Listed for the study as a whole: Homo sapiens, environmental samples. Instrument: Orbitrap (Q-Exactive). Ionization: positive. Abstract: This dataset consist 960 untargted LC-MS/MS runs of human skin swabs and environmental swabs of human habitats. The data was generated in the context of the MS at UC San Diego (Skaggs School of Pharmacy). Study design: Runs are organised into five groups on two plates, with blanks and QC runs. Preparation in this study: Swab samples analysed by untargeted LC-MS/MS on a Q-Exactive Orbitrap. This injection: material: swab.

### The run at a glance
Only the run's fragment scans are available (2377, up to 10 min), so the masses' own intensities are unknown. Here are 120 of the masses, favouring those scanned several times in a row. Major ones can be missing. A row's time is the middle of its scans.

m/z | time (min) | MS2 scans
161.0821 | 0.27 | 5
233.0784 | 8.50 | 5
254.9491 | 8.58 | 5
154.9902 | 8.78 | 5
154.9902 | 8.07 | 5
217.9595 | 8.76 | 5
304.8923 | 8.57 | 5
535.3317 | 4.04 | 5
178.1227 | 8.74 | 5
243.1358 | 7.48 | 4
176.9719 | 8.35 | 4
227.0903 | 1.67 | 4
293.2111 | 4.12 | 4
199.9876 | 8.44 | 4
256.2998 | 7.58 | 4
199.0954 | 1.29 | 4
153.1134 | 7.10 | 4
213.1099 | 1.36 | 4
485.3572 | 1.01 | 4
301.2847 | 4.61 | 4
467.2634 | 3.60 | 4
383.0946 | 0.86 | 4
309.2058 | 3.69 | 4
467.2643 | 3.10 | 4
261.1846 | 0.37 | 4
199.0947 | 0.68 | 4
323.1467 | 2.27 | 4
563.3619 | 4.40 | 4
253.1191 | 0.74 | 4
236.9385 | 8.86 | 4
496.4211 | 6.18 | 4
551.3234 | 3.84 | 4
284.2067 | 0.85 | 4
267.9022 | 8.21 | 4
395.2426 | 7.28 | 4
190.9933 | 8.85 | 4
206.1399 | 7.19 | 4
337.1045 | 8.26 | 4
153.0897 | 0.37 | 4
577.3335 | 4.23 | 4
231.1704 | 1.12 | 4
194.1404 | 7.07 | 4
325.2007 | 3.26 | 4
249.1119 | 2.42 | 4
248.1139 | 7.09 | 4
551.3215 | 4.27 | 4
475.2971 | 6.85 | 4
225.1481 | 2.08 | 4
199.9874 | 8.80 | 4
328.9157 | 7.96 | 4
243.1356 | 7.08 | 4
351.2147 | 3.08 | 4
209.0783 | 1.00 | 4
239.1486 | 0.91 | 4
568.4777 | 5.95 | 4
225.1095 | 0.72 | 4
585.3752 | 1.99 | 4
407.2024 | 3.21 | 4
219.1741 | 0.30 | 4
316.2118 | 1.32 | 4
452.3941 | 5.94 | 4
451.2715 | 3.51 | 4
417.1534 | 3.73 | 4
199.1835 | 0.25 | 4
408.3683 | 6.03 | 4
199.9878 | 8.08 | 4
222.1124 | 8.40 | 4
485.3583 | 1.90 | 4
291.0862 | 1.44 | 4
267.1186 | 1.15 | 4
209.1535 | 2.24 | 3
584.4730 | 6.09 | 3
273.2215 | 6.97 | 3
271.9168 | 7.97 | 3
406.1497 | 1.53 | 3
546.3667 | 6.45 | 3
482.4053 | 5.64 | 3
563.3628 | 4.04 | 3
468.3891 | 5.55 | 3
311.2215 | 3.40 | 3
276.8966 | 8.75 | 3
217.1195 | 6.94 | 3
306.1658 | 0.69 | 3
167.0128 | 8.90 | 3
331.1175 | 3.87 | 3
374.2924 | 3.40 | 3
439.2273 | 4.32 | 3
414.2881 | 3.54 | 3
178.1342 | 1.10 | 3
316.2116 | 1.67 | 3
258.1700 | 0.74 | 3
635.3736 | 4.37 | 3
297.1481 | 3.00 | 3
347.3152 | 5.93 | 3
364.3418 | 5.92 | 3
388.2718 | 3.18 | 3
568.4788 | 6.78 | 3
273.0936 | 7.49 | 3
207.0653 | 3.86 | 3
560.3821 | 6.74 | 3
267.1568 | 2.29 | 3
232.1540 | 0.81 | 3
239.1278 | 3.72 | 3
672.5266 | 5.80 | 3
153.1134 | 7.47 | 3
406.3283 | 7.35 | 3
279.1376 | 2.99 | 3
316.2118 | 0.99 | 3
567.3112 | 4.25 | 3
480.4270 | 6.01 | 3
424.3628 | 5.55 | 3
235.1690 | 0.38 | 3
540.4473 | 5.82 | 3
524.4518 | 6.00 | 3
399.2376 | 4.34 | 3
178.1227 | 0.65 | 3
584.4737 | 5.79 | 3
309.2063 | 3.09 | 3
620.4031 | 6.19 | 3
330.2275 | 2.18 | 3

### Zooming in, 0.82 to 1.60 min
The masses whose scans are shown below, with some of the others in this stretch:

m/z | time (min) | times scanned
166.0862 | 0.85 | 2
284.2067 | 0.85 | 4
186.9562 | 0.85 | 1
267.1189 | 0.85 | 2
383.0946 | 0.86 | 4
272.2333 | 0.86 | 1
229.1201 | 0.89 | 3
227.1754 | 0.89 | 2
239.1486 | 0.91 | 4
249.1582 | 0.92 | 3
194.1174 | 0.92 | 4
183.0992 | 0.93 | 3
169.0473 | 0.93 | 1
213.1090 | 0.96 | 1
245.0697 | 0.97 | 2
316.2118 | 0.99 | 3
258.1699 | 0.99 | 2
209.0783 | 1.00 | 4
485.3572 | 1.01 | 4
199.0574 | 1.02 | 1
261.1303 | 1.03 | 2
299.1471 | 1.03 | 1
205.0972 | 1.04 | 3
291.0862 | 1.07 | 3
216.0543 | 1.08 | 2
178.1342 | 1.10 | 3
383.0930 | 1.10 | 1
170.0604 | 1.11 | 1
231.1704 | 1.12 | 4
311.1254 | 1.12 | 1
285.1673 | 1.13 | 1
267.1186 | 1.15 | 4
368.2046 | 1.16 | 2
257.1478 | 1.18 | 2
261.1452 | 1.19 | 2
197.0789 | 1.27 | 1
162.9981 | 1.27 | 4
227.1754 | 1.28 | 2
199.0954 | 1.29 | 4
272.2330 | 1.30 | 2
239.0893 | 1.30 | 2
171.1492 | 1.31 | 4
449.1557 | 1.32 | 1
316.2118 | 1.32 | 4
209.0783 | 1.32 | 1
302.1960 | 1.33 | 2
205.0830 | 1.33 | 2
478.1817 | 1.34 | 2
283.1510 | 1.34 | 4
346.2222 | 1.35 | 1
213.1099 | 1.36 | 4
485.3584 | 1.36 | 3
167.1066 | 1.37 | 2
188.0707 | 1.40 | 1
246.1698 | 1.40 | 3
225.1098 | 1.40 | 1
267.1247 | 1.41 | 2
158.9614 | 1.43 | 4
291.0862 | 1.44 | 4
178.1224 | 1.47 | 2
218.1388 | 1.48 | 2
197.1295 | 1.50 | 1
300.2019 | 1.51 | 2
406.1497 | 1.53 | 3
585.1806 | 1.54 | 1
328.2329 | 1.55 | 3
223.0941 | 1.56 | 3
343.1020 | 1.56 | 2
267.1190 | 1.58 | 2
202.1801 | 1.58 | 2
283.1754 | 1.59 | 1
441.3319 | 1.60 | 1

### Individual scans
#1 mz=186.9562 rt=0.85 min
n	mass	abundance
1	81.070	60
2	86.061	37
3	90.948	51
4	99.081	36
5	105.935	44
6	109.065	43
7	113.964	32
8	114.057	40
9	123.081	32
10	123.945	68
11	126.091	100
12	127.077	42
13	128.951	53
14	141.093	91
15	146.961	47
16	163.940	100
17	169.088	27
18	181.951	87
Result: Probably not a sample metabolite as such: iron adduct ion, FeC4H5NO4+.

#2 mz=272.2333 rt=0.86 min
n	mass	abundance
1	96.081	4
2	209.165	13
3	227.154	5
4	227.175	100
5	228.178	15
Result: Neutral losses: C2H7N to 227.175. Formula candidates: C14H30N3O2+ 0.24. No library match.

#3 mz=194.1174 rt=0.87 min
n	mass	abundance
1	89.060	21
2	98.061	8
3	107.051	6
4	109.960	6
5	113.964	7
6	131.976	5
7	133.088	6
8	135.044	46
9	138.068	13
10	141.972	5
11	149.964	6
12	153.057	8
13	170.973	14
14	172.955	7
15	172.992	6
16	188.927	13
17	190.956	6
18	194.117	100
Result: Composition C11H16NO2+; not identified further.

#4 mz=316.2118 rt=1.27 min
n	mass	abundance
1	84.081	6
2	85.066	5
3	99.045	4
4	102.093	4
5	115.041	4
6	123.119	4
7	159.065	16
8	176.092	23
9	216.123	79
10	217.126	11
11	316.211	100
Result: C16H30NO5+; most likely C16H29NO5 as [M+H]+. No structure assigned. A better scan would help confirm this.
Structure candidates for C16H29NO5 [M+H]+, most likely first: COC(=O)CCC(=O)OCCN1C(C)(C)CC(O)CC1(C)C: 0.44; C=C(CC(=O)OC)OOCCN1C(C)(C)CC(O)CC1(C)C: 0.05; COC(=O)CCC(=O)OCCN1C(C)(C)CCC(O)C1(C)C: 0.03; not listed: 0.48
Fragment ions: 316.211 = C16H30NO5+ (precursor); 216.123 = C10H18NO4+; 176.092 = C7H14NO4+; 159.065 = C7H11O4+; 99.045 = C5H7O2+; 84.081 = C5H10N+

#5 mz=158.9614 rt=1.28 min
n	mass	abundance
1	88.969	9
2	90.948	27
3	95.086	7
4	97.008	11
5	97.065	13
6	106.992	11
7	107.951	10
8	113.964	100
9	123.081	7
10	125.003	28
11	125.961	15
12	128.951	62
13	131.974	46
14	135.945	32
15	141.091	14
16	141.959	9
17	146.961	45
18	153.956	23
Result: Reads as salt cluster ion.

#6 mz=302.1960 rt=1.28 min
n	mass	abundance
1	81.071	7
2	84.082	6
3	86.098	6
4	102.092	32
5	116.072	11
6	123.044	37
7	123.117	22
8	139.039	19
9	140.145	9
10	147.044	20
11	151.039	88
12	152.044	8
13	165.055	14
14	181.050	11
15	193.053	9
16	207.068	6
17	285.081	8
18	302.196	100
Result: Tentatively CC1(C)CC(OC(=O)CCC(=O)O)CC(C)(C)N1CCO (C15H27NO5, [M+H]+).
Structure candidates for C15H27NO5 [M+H]+, most likely first: CC1(C)CC(OC(=O)CCC(=O)O)CC(C)(C)N1CCO: 0.65; not listed: 0.35
Fragment ions: 302.196 = C15H28NO5+ (precursor); 165.055 = C9H9O3+; 151.039 = C8H7O3+; 147.044 = C9H7O2+; 139.039 = C7H7O3+; 123.117 = C9H15+; 123.044 = C7H7O2+; 102.092 = C5H12NO+

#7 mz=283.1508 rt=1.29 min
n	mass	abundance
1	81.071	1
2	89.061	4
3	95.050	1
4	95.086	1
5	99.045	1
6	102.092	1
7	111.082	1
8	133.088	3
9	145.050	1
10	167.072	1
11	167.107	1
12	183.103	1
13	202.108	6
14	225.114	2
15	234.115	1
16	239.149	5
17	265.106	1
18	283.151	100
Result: Tentative composition C13H24NaO5+. A better scan would help confirm this.

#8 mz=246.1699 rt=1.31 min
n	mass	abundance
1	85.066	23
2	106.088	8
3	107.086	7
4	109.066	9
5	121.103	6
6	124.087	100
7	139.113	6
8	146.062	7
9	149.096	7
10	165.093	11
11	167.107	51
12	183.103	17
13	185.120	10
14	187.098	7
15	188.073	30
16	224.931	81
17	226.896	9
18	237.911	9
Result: Tentative composition C12H24NO4+. A better scan would help confirm this.

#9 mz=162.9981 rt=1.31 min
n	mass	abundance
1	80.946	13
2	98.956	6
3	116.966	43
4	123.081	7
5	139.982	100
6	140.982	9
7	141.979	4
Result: Reads as inorganic or metal-containing ion.

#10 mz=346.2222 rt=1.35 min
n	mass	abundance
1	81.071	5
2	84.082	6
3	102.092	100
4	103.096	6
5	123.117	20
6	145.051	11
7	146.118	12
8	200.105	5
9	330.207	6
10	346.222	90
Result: C17H32NO6+; most likely C17H31NO6 as [M+H]+. No structure assigned. A better scan would help confirm this.
Structure candidates for C17H31NO6 [M+H]+, most likely first: CC1(C)CC(O)CC(C)(C)N1CCOCCOC(=O)CCC(=O)O (in silico): 0.12; not listed: 0.88
Fragment ions: 346.222 = C17H32NO6+ (precursor); 146.118 = C7H16NO2+; 123.117 = C9H15+; 102.092 = C5H12NO+

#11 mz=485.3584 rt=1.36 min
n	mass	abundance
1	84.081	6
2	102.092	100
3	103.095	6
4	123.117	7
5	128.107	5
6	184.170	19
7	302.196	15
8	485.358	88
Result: Likely CC1(C)CC(OC(=O)CCC(=O)OC2CC(C)(C)N(CCO)C(C)(C)C2)CC(C)(C)N1CCO (C26H48N2O6, [M+H]+). Class: Piperidines.
Structure candidates for C26H48N2O6 [M+H]+, most likely first: CC1(C)CC(OC(=O)CCC(=O)OC2CC(C)(C)N(CCO)C(C)(C)C2)CC(C)(C)N1CCO: 0.72; CCON1C(C)(C)CC(OC(=O)CCC(=O)OC2CC(C)(C)N(OCC)C(C)(C)C2)CC1(C)C: 0.04; not listed: 0.24
Fragment ions: 485.358 = C26H49N2O6+ (precursor); 302.196 = C15H28NO5+ from *OC(=O)CCC(=O)OC1CC(C)(C)N(CCO)C(C)(C)C1; 184.170 = C11H22NO+ from *C1CC(C)(C)N(CCO)C(C)(C)C1; 128.107 = C7H14NO+; 123.117 = C9H15+; 102.092 = C5H12NO+; 84.081 = C5H10N+ tetrahydropyridinium (piperidine type)

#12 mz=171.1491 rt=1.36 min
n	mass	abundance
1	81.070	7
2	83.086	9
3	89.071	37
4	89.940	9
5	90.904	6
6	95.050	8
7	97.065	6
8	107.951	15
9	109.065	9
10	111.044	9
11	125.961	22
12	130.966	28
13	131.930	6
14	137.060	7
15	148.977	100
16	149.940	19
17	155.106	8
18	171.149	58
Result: Tentative composition C9H19N2O+. A better scan would help confirm this. Some main peaks are unassigned, so the spectrum may be mixed.

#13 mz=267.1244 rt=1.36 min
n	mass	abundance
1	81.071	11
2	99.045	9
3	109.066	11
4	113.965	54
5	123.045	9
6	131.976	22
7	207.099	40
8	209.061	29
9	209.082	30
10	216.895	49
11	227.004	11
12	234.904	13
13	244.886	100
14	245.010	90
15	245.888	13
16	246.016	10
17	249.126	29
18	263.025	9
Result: Fragments with one fitting formula: 123.045 C7H7O2+, 99.045 C5H7O2+. No formula scored well. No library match.

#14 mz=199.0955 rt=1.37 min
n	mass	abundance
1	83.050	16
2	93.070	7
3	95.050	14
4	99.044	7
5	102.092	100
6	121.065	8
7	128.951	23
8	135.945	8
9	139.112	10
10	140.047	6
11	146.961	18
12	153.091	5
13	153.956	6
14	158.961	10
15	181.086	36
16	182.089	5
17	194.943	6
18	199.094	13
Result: Tentative composition C10H15O4+. A better scan would help confirm this. Some main peaks are unassigned, so the spectrum may be mixed.

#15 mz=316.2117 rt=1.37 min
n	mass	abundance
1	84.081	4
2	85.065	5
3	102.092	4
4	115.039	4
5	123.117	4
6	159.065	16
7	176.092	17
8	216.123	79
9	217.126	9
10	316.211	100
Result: Tentatively COC(=O)CCC(=O)OCCN1C(C)(C)CC(O)CC1(C)C (C16H29NO5, [M+H]+).
Structure candidates for C16H29NO5 [M+H]+, most likely first: COC(=O)CCC(=O)OCCN1C(C)(C)CC(O)CC1(C)C: 0.65; C=C(CC(=O)OC)OOCCN1C(C)(C)CC(O)CC1(C)C: 0.06; COC(=O)CCC(=O)OCCN1C(C)(C)CCC(O)C1(C)C: 0.03; not listed: 0.26
Fragment ions: 316.211 = C16H30NO5+ (precursor); 216.123 = C10H18NO4+; 176.092 = C7H14NO4+; 159.065 = C7H11O4+; 123.117 = C9H15+; 115.039 = C5H7O3+; 102.092 = C5H12NO+; 85.065 = C5H9O+; 84.081 = C5H10N+

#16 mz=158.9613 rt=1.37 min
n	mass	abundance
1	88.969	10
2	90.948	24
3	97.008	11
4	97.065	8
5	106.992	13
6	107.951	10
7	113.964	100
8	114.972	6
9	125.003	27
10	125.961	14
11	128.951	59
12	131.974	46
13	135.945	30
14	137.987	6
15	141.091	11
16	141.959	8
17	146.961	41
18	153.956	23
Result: Reads as salt cluster ion.

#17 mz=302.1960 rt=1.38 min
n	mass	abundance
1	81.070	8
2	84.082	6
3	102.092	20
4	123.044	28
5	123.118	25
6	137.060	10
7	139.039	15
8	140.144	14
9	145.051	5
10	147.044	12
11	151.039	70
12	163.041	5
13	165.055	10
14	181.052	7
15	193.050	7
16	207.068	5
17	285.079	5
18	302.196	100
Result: Tentatively CC1(C)CC(OC(=O)CCC(=O)O)CC(C)(C)N1CCO (C15H27NO5, [M+H]+). A better scan would help confirm this.
Structure candidates for C15H27NO5 [M+H]+, most likely first: CC1(C)CC(OC(=O)CCC(=O)O)CC(C)(C)N1CCO: 0.66; not listed: 0.34
Fragment ions: 302.196 = C15H28NO5+ (precursor); 165.055 = C9H9O3+; 151.039 = C8H7O3+; 147.044 = C9H7O2+; 140.144 = C9H18N+; 139.039 = C7H7O3+; 137.060 = C8H9O2+; 123.044 = C7H7O2+; 102.092 = C5H12NO+; 81.070 = C6H9+

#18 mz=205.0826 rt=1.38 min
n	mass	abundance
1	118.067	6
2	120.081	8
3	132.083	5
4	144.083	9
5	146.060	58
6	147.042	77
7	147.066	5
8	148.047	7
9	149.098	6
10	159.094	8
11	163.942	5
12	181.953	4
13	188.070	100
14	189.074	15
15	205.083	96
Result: Tentative composition C10H14NaO3+. Some main peaks are unassigned, so the spectrum may be mixed.

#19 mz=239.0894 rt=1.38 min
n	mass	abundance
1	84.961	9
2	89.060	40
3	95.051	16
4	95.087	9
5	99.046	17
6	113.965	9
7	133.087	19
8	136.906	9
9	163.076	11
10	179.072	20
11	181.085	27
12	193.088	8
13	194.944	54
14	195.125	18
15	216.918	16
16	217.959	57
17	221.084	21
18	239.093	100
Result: Fragments with one fitting formula: 89.060 C4H9O2+. Often a marker: 89.060 (polyethylene glycol unit); isomers are possible. No formula scored well. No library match.

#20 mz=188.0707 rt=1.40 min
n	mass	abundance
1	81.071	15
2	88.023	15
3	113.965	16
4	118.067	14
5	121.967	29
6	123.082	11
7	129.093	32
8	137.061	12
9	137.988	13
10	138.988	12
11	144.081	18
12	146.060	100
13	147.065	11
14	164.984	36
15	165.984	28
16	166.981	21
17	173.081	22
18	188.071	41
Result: Composition C11H10NO2+; not identified further. Some main peaks are unassigned, so the spectrum may be mixed.

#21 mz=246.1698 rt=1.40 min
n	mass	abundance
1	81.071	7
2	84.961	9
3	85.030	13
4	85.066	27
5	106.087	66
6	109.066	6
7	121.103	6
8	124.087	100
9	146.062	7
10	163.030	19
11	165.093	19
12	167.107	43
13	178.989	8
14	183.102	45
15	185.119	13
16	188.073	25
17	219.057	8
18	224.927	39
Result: Tentative composition C12H24NO4+.

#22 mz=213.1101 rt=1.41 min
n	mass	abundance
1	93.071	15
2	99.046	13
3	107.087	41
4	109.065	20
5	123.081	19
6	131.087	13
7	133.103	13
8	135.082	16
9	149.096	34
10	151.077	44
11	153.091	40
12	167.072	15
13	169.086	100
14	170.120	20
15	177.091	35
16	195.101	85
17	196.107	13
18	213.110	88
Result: No formula scored well. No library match.

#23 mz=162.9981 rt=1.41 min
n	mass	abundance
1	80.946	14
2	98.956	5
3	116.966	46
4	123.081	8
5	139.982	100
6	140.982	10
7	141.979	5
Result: Reads as inorganic or metal-containing ion.

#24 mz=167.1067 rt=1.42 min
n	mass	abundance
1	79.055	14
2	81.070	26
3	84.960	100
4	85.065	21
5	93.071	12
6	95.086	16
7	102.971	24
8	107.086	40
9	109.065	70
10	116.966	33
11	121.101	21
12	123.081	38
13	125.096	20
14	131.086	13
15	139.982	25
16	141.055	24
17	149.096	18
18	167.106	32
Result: Neutral losses: H2O to 149.096, C2H2O to 125.096, CH2O2 to 121.101, C2H4O2 to 107.086. Fragments with one fitting formula: 149.096 C10H13O+, 125.096 C8H13O+, 123.081 C8H11O+, 121.101 C9H13+, 109.065 C7H9O+, 107.086 C8H11+, 95.086 C7H11+, 85.065 C5H9O+, 81.070 C6H9+, 79.055 C6H7+. No formula scored well. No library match.

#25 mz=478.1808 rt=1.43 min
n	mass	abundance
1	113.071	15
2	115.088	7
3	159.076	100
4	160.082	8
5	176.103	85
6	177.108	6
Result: Fragments with one fitting formula: 159.076 C6H11N2O3+, 113.071 C5H9N2O+. No formula scored well. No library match.

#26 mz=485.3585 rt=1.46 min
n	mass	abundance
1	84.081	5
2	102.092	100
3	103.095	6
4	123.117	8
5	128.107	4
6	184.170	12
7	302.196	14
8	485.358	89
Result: Likely CC1(C)CC(OC(=O)CCC(=O)OC2CC(C)(C)N(CCO)C(C)(C)C2)CC(C)(C)N1CCO (C26H48N2O6, [M+H]+). Class: Piperidines.
Structure candidates for C26H48N2O6 [M+H]+, most likely first: CC1(C)CC(OC(=O)CCC(=O)OC2CC(C)(C)N(CCO)C(C)(C)C2)CC(C)(C)N1CCO: 0.72; CCON1C(C)(C)CC(OC(=O)CCC(=O)OC2CC(C)(C)N(OCC)C(C)(C)C2)CC1(C)C: 0.04; not listed: 0.24
Fragment ions: 485.358 = C26H49N2O6+ (precursor); 302.196 = C15H28NO5+ from *OC(=O)CCC(=O)OC1CC(C)(C)N(CCO)C(C)(C)C1; 184.170 = C11H22NO+ from *C1CC(C)(C)N(CCO)C(C)(C)C1; 128.107 = C7H14NO+; 123.117 = C9H15+; 102.092 = C5H12NO+; 84.081 = C5H10N+ tetrahydropyridinium (piperidine type)

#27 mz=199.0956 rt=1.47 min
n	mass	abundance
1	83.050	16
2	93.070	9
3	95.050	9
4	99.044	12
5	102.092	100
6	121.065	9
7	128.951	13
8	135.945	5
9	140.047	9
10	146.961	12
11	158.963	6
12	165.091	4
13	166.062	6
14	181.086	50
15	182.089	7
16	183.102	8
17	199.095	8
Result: C10H15O4+; most likely C10H14O4 as [M+H]+. No structure assigned. Some main peaks are unassigned, so the spectrum may be mixed.

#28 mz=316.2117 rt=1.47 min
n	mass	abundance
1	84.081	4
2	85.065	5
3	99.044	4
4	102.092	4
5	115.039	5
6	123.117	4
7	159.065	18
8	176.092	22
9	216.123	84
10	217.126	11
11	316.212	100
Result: Tentatively COC(=O)CCC(=O)OCCN1C(C)(C)CC(O)CC1(C)C (C16H29NO5, [M+H]+).
Structure candidates for C16H29NO5 [M+H]+, most likely first: COC(=O)CCC(=O)OCCN1C(C)(C)CC(O)CC1(C)C: 0.65; C=C(CC(=O)OC)OOCCN1C(C)(C)CC(O)CC1(C)C: 0.06; COC(=O)CCC(=O)OCCN1C(C)(C)CCC(O)C1(C)C: 0.03; not listed: 0.26
Fragment ions: 316.212 = C16H30NO5+ (precursor); 216.123 = C10H18NO4+; 176.092 = C7H14NO4+; 159.065 = C7H11O4+; 123.117 = C9H15+; 115.039 = C5H7O3+; 102.092 = C5H12NO+; 99.044 = C5H7O2+; 85.065 = C5H9O+; 84.081 = C5H10N+

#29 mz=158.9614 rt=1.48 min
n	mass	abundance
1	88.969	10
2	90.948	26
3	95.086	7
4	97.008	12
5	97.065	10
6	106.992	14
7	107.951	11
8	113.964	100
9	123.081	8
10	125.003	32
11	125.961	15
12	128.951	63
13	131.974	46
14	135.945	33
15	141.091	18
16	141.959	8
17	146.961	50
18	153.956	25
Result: Reads as salt cluster ion.

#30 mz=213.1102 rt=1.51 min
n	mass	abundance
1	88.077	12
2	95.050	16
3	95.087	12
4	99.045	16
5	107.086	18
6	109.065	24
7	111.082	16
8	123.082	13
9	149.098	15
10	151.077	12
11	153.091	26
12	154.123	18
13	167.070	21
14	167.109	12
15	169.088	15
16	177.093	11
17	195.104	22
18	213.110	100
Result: Tentative composition C9H18NaO4+. The call may need more than this one scan.

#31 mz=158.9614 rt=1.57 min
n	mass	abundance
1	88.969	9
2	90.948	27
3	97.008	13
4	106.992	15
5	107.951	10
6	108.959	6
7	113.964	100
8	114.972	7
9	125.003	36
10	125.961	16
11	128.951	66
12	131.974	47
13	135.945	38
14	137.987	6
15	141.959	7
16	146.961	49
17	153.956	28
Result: Reads as salt cluster ion.

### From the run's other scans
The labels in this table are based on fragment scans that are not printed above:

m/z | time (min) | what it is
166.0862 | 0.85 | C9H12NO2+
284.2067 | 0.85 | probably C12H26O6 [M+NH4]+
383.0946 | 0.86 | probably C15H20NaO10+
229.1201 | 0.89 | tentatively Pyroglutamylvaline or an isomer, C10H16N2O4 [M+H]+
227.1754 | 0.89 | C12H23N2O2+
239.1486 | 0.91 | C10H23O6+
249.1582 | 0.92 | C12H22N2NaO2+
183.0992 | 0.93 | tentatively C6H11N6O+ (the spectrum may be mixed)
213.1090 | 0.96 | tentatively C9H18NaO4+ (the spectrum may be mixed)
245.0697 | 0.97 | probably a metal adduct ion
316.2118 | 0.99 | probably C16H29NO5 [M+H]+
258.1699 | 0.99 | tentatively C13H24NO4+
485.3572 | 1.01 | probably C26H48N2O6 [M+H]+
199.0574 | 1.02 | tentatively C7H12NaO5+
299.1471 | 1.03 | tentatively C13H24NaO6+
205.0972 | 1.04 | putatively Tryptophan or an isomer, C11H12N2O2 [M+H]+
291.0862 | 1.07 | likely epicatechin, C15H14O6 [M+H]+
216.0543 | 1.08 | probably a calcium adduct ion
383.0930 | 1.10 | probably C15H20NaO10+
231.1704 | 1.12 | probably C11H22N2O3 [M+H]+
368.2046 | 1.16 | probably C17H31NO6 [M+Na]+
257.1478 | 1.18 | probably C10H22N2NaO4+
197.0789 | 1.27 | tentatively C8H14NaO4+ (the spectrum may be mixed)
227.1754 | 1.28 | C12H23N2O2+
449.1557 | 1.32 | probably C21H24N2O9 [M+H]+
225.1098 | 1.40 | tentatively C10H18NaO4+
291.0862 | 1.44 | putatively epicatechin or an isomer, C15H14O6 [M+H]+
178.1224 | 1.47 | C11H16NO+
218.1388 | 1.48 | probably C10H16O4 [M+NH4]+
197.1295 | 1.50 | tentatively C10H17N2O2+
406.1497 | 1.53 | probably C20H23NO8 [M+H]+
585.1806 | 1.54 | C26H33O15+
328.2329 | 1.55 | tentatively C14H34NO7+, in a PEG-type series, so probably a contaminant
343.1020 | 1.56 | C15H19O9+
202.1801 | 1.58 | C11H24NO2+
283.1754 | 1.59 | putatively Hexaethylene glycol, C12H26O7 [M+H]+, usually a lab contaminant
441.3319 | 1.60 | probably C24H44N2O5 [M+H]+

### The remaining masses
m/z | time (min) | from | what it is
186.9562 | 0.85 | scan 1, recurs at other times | probably an iron adduct ion (perhaps background, or a peak's tail)
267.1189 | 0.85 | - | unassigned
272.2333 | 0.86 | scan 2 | unassigned
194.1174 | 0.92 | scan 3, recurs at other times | probably C11H16NO2+ (perhaps background, or a peak's tail)
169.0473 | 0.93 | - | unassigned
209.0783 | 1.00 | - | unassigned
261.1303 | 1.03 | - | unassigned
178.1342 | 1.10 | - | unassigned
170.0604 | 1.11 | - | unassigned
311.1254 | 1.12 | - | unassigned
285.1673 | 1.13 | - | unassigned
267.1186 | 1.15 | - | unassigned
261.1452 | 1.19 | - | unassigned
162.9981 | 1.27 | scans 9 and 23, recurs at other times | probably an inorganic or metal-containing ion (perhaps background, or a peak's tail)
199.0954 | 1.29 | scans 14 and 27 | probably C10H14O4 [M+H]+ (the spectrum may be mixed)
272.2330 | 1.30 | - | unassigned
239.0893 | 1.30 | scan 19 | unassigned
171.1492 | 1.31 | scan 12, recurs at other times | tentatively C9H19N2O+ (the spectrum may be mixed) (perhaps background, or a peak's tail)
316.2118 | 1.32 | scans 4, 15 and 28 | tentatively COC(=O)CCC(=O)OCCN1C(C)(C)CC(O)CC1(C)C, C16H29NO5 [M+H]+, usually a lab contaminant
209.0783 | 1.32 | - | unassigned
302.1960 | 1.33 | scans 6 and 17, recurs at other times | tentatively CC1(C)CC(OC(=O)CCC(=O)O)CC(C)(C)N1CCO, C15H27NO5 [M+H]+, usually a lab contaminant (perhaps background, or a peak's tail)
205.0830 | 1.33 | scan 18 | tentatively C10H14NaO3+ (the spectrum may be mixed)
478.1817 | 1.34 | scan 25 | unassigned
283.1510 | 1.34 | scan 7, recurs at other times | tentatively C13H24NaO5+ (perhaps background, or a peak's tail)
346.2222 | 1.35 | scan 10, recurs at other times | probably C17H31NO6 [M+H]+ (perhaps background, or a peak's tail)
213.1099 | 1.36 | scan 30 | tentatively C9H18NaO4+
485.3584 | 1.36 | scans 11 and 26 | likely CC1(C)CC(OC(=O)CCC(=O)OC2CC(C)(C)N(CCO)C(C)(C)C2)CC(C)(C)N1CCO, C26H48N2O6 [M+H]+, usually a lab contaminant
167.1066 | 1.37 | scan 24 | unassigned
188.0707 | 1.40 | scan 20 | probably C11H10NO2+ (the spectrum may be mixed)
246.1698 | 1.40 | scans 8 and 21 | tentatively C12H24NO4+
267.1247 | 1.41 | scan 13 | unassigned
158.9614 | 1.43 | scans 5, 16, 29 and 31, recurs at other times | probably a salt cluster ion (perhaps background, or a peak's tail)
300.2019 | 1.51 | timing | probably [M+NH4]+ of the molecule that gives 283.1754 (putatively Hexaethylene glycol), usually a lab contaminant
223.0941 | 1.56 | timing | probably [M+Na]+ of the molecule that gives 218.1388 (C10H16O4)
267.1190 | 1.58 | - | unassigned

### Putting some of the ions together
- At 1.48 min, 2 masses probably come from one molecule, C10H16O4: 218.1388 [M+NH4]+ and 223.0941 [M+Na]+.
- At 1.59 min, 2 masses probably come from one molecule, putatively Hexaethylene glycol (C12H26O7), usually a lab contaminant: 283.1754 [M+H]+ and 300.2019 [M+NH4]+.